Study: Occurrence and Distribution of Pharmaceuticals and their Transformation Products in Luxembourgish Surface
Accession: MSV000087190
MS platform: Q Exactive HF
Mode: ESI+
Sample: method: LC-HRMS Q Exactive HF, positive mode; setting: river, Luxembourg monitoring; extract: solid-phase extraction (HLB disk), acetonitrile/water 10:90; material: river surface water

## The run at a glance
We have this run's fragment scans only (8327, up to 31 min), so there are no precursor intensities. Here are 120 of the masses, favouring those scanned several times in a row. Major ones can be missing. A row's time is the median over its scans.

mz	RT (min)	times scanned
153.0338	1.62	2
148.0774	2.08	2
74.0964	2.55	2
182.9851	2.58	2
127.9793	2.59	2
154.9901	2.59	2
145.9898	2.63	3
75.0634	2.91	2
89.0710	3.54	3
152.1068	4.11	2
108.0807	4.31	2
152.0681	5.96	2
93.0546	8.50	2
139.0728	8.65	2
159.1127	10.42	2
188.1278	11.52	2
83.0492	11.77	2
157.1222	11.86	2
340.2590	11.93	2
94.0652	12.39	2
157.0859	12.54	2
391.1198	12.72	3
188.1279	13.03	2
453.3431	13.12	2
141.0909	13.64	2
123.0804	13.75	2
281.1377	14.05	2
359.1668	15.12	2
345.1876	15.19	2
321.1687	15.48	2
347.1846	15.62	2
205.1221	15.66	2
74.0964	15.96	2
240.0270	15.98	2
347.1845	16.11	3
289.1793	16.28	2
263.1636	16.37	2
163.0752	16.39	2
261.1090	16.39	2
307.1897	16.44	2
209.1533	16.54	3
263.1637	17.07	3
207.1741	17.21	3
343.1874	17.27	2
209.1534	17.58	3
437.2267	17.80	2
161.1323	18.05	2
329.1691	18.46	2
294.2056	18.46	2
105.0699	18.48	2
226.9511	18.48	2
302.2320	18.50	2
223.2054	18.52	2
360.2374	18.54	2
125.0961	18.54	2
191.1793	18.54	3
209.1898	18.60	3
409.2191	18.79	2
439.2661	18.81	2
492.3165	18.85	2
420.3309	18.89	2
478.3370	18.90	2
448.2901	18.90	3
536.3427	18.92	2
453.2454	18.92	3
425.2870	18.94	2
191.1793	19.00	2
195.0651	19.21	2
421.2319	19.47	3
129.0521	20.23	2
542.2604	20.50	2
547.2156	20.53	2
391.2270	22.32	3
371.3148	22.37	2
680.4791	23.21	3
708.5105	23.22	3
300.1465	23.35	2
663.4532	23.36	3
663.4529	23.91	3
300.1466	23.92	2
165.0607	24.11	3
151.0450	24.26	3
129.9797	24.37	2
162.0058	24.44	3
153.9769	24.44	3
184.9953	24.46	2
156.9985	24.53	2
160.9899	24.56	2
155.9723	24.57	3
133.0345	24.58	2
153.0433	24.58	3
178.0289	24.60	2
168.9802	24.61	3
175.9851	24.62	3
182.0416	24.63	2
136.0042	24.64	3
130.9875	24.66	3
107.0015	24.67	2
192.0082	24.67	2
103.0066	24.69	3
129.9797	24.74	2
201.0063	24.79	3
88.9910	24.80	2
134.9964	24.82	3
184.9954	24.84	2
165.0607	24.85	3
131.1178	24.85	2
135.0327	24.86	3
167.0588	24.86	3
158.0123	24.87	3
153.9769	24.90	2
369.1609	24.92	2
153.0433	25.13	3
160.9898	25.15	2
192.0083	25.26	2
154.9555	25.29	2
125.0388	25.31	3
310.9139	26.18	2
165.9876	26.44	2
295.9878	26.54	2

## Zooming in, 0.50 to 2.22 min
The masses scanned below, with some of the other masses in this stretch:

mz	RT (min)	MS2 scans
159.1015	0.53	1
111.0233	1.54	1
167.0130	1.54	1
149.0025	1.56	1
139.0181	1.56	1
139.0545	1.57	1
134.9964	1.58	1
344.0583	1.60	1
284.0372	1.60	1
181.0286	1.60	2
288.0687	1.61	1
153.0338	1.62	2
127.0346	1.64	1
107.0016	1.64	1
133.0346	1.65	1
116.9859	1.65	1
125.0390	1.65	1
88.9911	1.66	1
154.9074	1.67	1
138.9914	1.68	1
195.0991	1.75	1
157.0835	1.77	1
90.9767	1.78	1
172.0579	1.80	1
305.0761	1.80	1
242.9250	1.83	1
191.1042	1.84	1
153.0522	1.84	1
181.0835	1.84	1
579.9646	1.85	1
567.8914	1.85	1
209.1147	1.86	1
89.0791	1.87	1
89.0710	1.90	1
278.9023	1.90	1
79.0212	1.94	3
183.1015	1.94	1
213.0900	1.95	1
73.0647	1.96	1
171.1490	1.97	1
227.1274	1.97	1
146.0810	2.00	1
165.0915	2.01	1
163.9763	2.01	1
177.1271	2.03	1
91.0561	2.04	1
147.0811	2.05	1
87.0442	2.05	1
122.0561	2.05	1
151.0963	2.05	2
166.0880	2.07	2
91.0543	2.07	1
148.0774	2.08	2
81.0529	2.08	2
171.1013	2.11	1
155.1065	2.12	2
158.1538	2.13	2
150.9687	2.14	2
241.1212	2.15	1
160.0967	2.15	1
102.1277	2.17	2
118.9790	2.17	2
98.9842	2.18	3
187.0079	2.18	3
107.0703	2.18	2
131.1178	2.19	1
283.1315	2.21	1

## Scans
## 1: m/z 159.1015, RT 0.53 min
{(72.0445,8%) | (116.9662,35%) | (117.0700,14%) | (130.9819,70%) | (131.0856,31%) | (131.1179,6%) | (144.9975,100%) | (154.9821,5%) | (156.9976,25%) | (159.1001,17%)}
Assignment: Best ion formula, uncertain: C8H15O3+. This ion alone may not settle the call.

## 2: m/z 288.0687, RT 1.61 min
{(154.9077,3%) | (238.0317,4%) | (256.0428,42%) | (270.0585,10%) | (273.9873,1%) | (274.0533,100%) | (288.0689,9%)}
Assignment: Best ion formula, uncertain: C15H14NO3S+. (p = 0.56).
Assigned peaks: 256.0428 C14H10NO2S+ loss of CH4O | 270.0585 C15H12NO2S+ loss of H2O | 274.0533 C14H12NO3S+ loss of CH2 | 288.0689 C15H14NO3S+ (precursor)

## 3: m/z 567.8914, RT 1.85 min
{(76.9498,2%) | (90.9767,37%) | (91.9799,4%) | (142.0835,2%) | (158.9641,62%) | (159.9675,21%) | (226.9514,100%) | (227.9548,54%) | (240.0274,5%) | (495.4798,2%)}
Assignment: Reads as inorganic or metal-containing ion. (p = 0.80)

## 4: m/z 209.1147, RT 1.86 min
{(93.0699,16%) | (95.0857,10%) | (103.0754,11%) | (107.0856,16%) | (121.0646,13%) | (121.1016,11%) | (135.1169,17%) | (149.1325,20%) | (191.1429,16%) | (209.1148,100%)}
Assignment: Best ion formula, uncertain: C10H18NaO3+. The call may need more than this one scan. (p = 0.73).
Assigned peaks: 93.0699 C7H9+ | 95.0857 C7H11+ loss of C3H7NaO3 | 103.0754 C5H11O2+ loss of C5H7NaO | 107.0856 C8H11+ | 121.0646 C8H9O+ | 121.1016 C9H13+ | 135.1169 C10H15+ | 209.1148 C10H18NaO3+ (precursor)

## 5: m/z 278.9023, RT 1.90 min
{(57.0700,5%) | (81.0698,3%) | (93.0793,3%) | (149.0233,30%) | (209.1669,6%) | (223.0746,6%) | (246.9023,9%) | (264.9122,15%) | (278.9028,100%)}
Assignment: By mass alone: 57.0700 C4H9+. Formula: undetermined. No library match.

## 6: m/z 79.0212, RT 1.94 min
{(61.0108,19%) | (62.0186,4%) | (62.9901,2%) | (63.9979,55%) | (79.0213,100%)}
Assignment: C2H6OS, seen as [M+H]+; assigned to Dimethyl sulfoxide, C[S+](C)[O-]. (p = 0.90).
Assigned peaks: 61.0108 C2H5S+ loss of H2O | 79.0213 C2H7OS+ (precursor)
Ranked candidates for C2H6OS [M+H]+: Dimethyl sulfoxide, C[S+](C)[O-] 90% | none of these 10%

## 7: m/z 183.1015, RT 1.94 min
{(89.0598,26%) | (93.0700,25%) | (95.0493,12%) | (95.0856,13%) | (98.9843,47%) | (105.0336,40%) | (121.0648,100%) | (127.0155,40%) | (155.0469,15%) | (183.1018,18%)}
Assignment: Likely formula C10H14O3 ([M+H]+, ion C10H15O3+). (p = 0.84).
Assigned peaks: 89.0598 C4H9O2+ loss of C6H6O | 93.0700 C7H9+ loss of C3H6O3 | 95.0493 C6H7O+ loss of C4H8O2 | 95.0856 C7H11+ loss of C3H4O3 | 105.0336 C7H5O+ | 121.0648 C8H9O+ loss of C2H6O2 | 183.1018 C10H15O3+ (precursor)
Ranked candidates for C10H14O3 [M+H]+: 2-(2-phenoxyethoxy)ethanol, OCCOCCOc1ccccc1 23% | none of these 77%

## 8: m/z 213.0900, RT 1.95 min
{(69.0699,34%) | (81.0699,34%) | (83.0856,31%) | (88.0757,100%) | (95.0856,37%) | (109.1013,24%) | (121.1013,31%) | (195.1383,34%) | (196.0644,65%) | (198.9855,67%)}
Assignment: Precursor loses NH3 to 196.0644. By mass alone: 121.1013 C9H13+, 109.1013 C8H13+, 95.0856 C7H11+, 88.0757 C4H10NO+, 83.0856 C6H11+, 81.0699 C6H9+, 69.0699 C5H9+. Formula: undetermined. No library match.

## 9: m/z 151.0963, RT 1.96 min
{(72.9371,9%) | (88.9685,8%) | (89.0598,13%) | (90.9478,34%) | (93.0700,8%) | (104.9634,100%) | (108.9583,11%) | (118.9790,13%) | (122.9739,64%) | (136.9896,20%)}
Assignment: Likely formula C6H14O4 ([M+H]+, ion C6H15O4+). Some main peaks are unassigned, so the spectrum may be mixed.

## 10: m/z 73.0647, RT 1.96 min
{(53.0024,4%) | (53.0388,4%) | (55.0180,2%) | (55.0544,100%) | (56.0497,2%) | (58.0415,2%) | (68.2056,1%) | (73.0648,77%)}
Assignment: Likely formula C4H8O ([M+H]+, ion C4H9O+). (p = 0.95). Likely class: Organooxygen compounds.
Assigned peaks: 55.0544 C4H7+ loss of H2O | 73.0648 C4H9O+ (precursor)
Ranked candidates for C4H8O [M+H]+: Butanone, CCC(C)=O 47% | 2-methylpropanal, CC(C)C=O 11% | none of these 42%

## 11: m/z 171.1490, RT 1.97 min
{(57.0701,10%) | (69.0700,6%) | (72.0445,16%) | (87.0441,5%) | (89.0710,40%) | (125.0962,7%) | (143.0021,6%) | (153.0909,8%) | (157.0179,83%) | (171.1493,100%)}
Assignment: Best ion formula, uncertain: C9H19N2O+.

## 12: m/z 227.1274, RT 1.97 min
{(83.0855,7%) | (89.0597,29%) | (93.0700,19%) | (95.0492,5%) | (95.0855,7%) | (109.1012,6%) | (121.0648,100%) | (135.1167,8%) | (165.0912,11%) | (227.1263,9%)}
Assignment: Likely formula C12H18O4 ([M+H]+, ion C12H19O4+). (p = 0.81).
Assigned peaks: 83.0855 C6H11+ loss of C6H8O4 | 89.0597 C4H9O2+ loss of C8H10O2 | 93.0700 C7H9+ loss of C5H10O4 | 95.0492 C6H7O+ loss of C6H12O3 | 95.0855 C7H11+ loss of C5H8O4 | 109.1012 C8H13+ loss of C4H6O4 | 121.0648 C8H9O+ loss of C4H10O3 | 135.1167 C10H15+ loss of C2H4O4 | 165.0912 C10H13O2+ loss of C2H6O2 | 227.1263 C12H19O4+ (precursor)
Ranked candidates for C12H18O4 [M+H]+: 2-[2-(2-phenoxyethoxy)ethoxy]ethanol, OCCOCCOCCOc1ccccc1 43% | none of these 57%

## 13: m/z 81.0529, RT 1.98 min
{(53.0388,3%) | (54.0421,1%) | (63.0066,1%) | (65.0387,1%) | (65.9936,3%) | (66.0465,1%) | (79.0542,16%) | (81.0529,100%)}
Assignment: Best ion formula, uncertain: C5H6N+. The selected precursor is its M+1 isotope peak.

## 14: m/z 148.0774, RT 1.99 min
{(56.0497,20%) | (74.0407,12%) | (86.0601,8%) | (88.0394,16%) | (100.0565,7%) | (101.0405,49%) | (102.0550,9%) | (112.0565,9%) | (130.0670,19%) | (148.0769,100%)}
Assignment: Precursor loses H2O to 130.0670, 2 H2O to 112.0565. By mass alone: 86.0601 C4H8NO+, 56.0497 C3H6N+. Formula: undetermined. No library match.

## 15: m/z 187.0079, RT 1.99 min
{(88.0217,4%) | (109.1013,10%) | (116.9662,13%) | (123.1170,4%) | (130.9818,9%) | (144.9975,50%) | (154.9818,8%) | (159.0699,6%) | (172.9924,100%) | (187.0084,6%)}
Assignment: Precursor loses C2H2O to 144.9975. Formula: undetermined. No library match.

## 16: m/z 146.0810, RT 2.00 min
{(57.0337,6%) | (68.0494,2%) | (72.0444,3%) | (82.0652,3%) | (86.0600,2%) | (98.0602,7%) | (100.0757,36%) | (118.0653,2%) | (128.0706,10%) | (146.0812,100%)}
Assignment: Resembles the [M+H-H2O]+ spectrum of Glucosaminate (NC(C(=O)O)C(O)C(O)C(O)CO, m/z 178.0710); the precursor differs by -O2. Ion formula C6H12NO3+. The link is tentative.
Assigned peaks: 57.0337 C3H5O+ loss of C3H7NO2 | 68.0494 C4H6N+ loss of C2H6O3 | 72.0444 C3H6NO+ loss of C3H6O2 | 82.0652 C5H8N+ loss of CH2O2 + H2O | 86.0600 C4H8NO+ loss of C2H4O2 | 98.0602 C5H8NO+ loss of CH4O2 | 100.0757 C5H10NO+ loss of CH2O2 | 128.0706 C6H10NO2+ loss of H2O | 146.0812 C6H12NO3+ (precursor)

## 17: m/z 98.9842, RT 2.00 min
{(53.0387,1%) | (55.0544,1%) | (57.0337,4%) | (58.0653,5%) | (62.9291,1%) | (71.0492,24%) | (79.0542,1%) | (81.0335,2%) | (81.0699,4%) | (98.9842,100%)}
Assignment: Formula: undetermined. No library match.

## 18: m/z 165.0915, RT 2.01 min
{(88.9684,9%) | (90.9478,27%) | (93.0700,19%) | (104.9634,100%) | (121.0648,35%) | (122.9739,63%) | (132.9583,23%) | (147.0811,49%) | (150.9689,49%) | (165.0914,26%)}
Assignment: Best ion formula, uncertain: C10H13O2+. Some main peaks are unassigned, so the spectrum may be mixed.

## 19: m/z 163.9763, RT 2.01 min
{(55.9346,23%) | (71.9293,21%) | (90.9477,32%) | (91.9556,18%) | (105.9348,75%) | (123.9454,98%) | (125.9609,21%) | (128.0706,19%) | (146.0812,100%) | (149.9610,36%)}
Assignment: Reads as inorganic or metal-containing ion. (p = 0.80)

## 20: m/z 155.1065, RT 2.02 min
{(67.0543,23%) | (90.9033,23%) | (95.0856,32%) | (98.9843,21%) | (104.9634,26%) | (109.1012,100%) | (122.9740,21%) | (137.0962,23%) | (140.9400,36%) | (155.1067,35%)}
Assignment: Likely formula C9H14O2 ([M+H]+, ion C9H15O2+). (p = 0.82).
Assigned peaks: 67.0543 C5H7+ loss of C4H8O2 | 95.0856 C7H11+ loss of C2H4O2 | 109.1012 C8H13+ loss of CH2O2 | 137.0962 C9H13O+ loss of H2O | 155.1067 C9H15O2+ (precursor)

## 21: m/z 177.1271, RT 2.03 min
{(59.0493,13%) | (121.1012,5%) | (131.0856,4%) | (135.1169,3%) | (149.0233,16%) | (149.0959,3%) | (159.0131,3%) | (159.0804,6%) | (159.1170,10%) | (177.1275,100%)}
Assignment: Ion formula C12H17O+; adduct and structure open. (p = 1.00).
Assigned peaks: 59.0493 C3H7O+ loss of C9H10 | 121.1012 C9H13+ loss of C3H4O | 131.0856 C10H11+ loss of C2H6O | 135.1169 C10H15+ loss of C2H2O | 149.0959 C10H13O+ loss of C2H4 | 159.1170 C12H15+ loss of H2O | 177.1275 C12H17O+ (precursor)

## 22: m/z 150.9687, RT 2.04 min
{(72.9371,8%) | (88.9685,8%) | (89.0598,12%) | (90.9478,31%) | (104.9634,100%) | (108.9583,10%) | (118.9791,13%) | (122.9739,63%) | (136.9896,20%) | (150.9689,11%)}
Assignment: Reads as inorganic or metal-containing ion. (p = 0.80)

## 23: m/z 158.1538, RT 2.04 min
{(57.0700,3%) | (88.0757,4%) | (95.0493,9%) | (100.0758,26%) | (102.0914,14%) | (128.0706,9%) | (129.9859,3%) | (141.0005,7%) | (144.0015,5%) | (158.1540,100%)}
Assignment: Best ion formula, uncertain: C9H20NO+. (p = 0.66).
Assigned peaks: 57.0700 C4H9+ loss of C5H11NO | 88.0757 C4H10NO+ loss of C5H10 | 100.0758 C5H10NO+ loss of C4H10 | 102.0914 C5H12NO+ loss of C4H8 | 158.1540 C9H20NO+ (precursor)

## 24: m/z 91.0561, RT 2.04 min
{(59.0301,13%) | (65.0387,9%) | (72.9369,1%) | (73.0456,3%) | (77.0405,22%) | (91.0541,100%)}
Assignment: Precursor loses H2O to 73.0456, CH4O to 59.0301. By mass alone: 65.0387 C5H5+. Formula: undetermined. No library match.

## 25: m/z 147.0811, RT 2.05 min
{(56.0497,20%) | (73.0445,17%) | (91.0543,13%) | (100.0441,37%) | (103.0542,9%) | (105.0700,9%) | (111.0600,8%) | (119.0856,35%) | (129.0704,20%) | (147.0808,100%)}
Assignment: Likely formula C10H10O ([M+H]+, ion C10H11O+). (p = 0.87).
Assigned peaks: 91.0543 C7H7+ loss of C3H4O | 103.0542 C8H7+ loss of C2H4O | 105.0700 C8H9+ loss of C2H2O | 119.0856 C9H11+ loss of CO | 129.0704 C10H9+ loss of H2O | 147.0808 C10H11O+ (precursor)
Ranked candidates for C10H10O [M+H]+: 2-Methyl-3-phenyl-2-propenal, CC(C=O)=Cc1ccccc1 18% | none of these 82%

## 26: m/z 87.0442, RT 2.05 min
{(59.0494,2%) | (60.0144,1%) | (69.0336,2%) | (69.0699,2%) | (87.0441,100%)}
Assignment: Likely formula C4H6O2 ([M+H]+, ion C4H7O2+). (p = 0.88).
Assigned peaks: 59.0494 C3H7O+ loss of CO | 69.0336 C4H5O+ loss of H2O | 87.0441 C4H7O2+ (precursor)
Ranked candidates for C4H6O2 [M+H]+: CC(O)=CC=O 14% | 3,3-dimethyloxiran-2-one, CC1(C)OC1=O 5% | 1,4-Butynediol, OCC#CCO 4% | oxetane-2-carbaldehyde, O=CC1CCO1 3% | none of these 74%

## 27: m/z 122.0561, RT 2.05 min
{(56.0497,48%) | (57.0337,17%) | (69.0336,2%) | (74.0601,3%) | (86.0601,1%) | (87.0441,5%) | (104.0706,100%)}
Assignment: Best ion formula, uncertain: C2H8N3O3+. This ion alone may not settle the call. Some main peaks are unassigned, so the spectrum may be mixed.

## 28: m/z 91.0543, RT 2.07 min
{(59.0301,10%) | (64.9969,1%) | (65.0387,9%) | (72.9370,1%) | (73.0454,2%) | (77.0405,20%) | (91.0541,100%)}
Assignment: Best ion formula, uncertain: C7H7+.

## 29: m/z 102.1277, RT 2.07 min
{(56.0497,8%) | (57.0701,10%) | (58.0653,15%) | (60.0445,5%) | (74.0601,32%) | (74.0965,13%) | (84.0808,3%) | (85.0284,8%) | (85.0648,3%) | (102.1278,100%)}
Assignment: Ion formula C6H16N+; adduct and structure open.

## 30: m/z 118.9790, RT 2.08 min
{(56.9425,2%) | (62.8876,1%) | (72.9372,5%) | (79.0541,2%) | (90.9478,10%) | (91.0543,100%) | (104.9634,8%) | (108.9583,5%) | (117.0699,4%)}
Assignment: Precursor loses C2H4 to 90.9478. Formula: undetermined. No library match.

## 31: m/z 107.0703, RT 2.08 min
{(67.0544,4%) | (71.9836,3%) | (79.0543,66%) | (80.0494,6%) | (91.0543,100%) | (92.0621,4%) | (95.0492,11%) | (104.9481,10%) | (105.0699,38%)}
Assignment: Best ion formula, uncertain: C4H11O3+. The call may need more than this one scan.

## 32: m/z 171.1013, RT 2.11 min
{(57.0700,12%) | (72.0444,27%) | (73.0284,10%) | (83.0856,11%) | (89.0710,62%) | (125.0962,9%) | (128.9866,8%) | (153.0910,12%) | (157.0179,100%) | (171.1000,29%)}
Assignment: Best ion formula, uncertain: C9H15O3+. This ion alone may not settle the call.

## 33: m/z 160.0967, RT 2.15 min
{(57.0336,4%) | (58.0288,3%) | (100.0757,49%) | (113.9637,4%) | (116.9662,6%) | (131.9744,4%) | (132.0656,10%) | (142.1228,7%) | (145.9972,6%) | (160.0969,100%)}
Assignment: Likely formula C7H13NO3 ([M+H]+, ion C7H14NO3+). (p = 0.90).
Assigned peaks: 57.0336 C3H5O+ loss of C4H9NO2 | 58.0288 C2H4NO+ loss of C5H10O2 | 100.0757 C5H10NO+ loss of C2H4O2 | 132.0656 C5H10NO3+ loss of C2H4 | 160.0969 C7H14NO3+ (precursor)
Ranked candidates for C7H13NO3 [M+H]+: C2:0 N-Acyl 5-aminovaleric acid, CC(=O)NCCCCC(=O)O 23% | none of these 77%

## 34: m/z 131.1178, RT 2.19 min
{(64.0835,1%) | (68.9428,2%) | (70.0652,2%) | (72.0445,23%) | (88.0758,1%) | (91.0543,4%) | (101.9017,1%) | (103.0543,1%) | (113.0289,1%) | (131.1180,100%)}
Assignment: Ion formula C6H15N2O+; adduct and structure open. (p = 1.00).
Assigned peaks: 70.0652 C4H8N+ loss of C2H7NO | 72.0445 C3H6NO+ loss of C3H9N | 88.0758 C4H10NO+ loss of C2H5N | 131.1180 C6H15N2O+ (precursor)
Ranked candidates for C6H15N2O [M]+: dimethylcarbamoyl(trimethyl)azanium, CN(C)C(=O)[N+](C)(C)C 13% | none of these 87%

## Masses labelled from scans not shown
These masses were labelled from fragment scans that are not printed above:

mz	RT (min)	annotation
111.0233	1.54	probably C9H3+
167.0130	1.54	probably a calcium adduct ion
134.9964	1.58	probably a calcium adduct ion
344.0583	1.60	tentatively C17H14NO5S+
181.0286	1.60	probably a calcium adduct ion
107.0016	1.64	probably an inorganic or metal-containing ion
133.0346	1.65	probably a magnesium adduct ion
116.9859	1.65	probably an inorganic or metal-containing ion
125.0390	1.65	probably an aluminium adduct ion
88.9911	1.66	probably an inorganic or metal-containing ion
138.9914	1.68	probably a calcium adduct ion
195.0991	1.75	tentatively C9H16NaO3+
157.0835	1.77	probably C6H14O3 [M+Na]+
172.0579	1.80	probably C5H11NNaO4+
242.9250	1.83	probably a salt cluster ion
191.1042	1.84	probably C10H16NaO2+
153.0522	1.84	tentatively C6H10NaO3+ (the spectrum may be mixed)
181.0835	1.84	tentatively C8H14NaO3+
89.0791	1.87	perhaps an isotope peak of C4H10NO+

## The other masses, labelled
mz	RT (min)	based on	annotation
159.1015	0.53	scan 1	tentatively C8H15O3+
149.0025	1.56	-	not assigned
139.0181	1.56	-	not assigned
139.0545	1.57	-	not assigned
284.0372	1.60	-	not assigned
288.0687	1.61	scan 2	tentatively C15H14NO3S+
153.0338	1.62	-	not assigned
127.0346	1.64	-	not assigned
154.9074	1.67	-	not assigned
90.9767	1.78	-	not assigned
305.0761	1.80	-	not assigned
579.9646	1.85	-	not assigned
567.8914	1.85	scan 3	probably an inorganic or metal-containing ion
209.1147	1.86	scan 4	tentatively C10H18NaO3+
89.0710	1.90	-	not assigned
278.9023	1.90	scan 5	not assigned
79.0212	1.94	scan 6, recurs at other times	Dimethyl sulfoxide, C2H6OS [M+H]+, usually a lab contaminant (perhaps background, or a peak's tail)
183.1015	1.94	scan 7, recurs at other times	probably C10H14O3 [M+H]+ (perhaps background, or a peak's tail)
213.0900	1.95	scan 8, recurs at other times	not assigned (perhaps background, or a peak's tail)
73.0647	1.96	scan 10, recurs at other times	probably C4H8O [M+H]+ (perhaps background, or a peak's tail)
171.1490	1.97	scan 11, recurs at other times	tentatively C9H19N2O+ (perhaps background, or a peak's tail)
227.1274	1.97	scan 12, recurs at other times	probably C12H18O4 [M+H]+ (perhaps background, or a peak's tail)
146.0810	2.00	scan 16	C6H12NO3+
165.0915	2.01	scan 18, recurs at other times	tentatively C10H13O2+ (the spectrum may be mixed) (perhaps background, or a peak's tail)
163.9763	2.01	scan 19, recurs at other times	probably an inorganic or metal-containing ion (perhaps background, or a peak's tail)
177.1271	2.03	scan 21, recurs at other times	C12H17O+ (perhaps background, or a peak's tail)
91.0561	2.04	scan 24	not assigned
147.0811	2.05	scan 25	probably C10H10O [M+H]+
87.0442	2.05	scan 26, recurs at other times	probably C4H6O2 [M+H]+ (perhaps background, or a peak's tail)
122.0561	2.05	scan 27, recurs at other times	tentatively C2H8N3O3+ (the spectrum may be mixed) (perhaps background, or a peak's tail)
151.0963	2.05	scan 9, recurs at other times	probably C6H14O4 [M+H]+ (the spectrum may be mixed) (perhaps background, or a peak's tail)
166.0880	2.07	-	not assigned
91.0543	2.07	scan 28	tentatively C7H7+
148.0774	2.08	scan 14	not assigned
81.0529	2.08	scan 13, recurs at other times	perhaps an isotope peak of C5H6N+ (perhaps background, or a peak's tail)
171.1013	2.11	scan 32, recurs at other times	tentatively C9H15O3+ (perhaps background, or a peak's tail)
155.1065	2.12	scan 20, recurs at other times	probably C9H14O2 [M+H]+ (perhaps background, or a peak's tail)
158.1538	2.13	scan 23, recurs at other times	tentatively C9H20NO+ (perhaps background, or a peak's tail)
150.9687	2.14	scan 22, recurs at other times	probably an inorganic or metal-containing ion (perhaps background, or a peak's tail)
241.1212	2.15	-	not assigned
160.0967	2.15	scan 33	probably C7H13NO3 [M+H]+
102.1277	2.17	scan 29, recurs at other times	probably C6H16N+ (perhaps background, or a peak's tail)
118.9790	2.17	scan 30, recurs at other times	not assigned (perhaps background, or a peak's tail)
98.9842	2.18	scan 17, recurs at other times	not assigned (perhaps background, or a peak's tail)
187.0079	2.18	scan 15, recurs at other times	not assigned (perhaps background, or a peak's tail)
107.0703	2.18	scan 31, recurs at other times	tentatively C4H11O3+ (perhaps background, or a peak's tail)
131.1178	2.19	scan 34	C6H15N2O+
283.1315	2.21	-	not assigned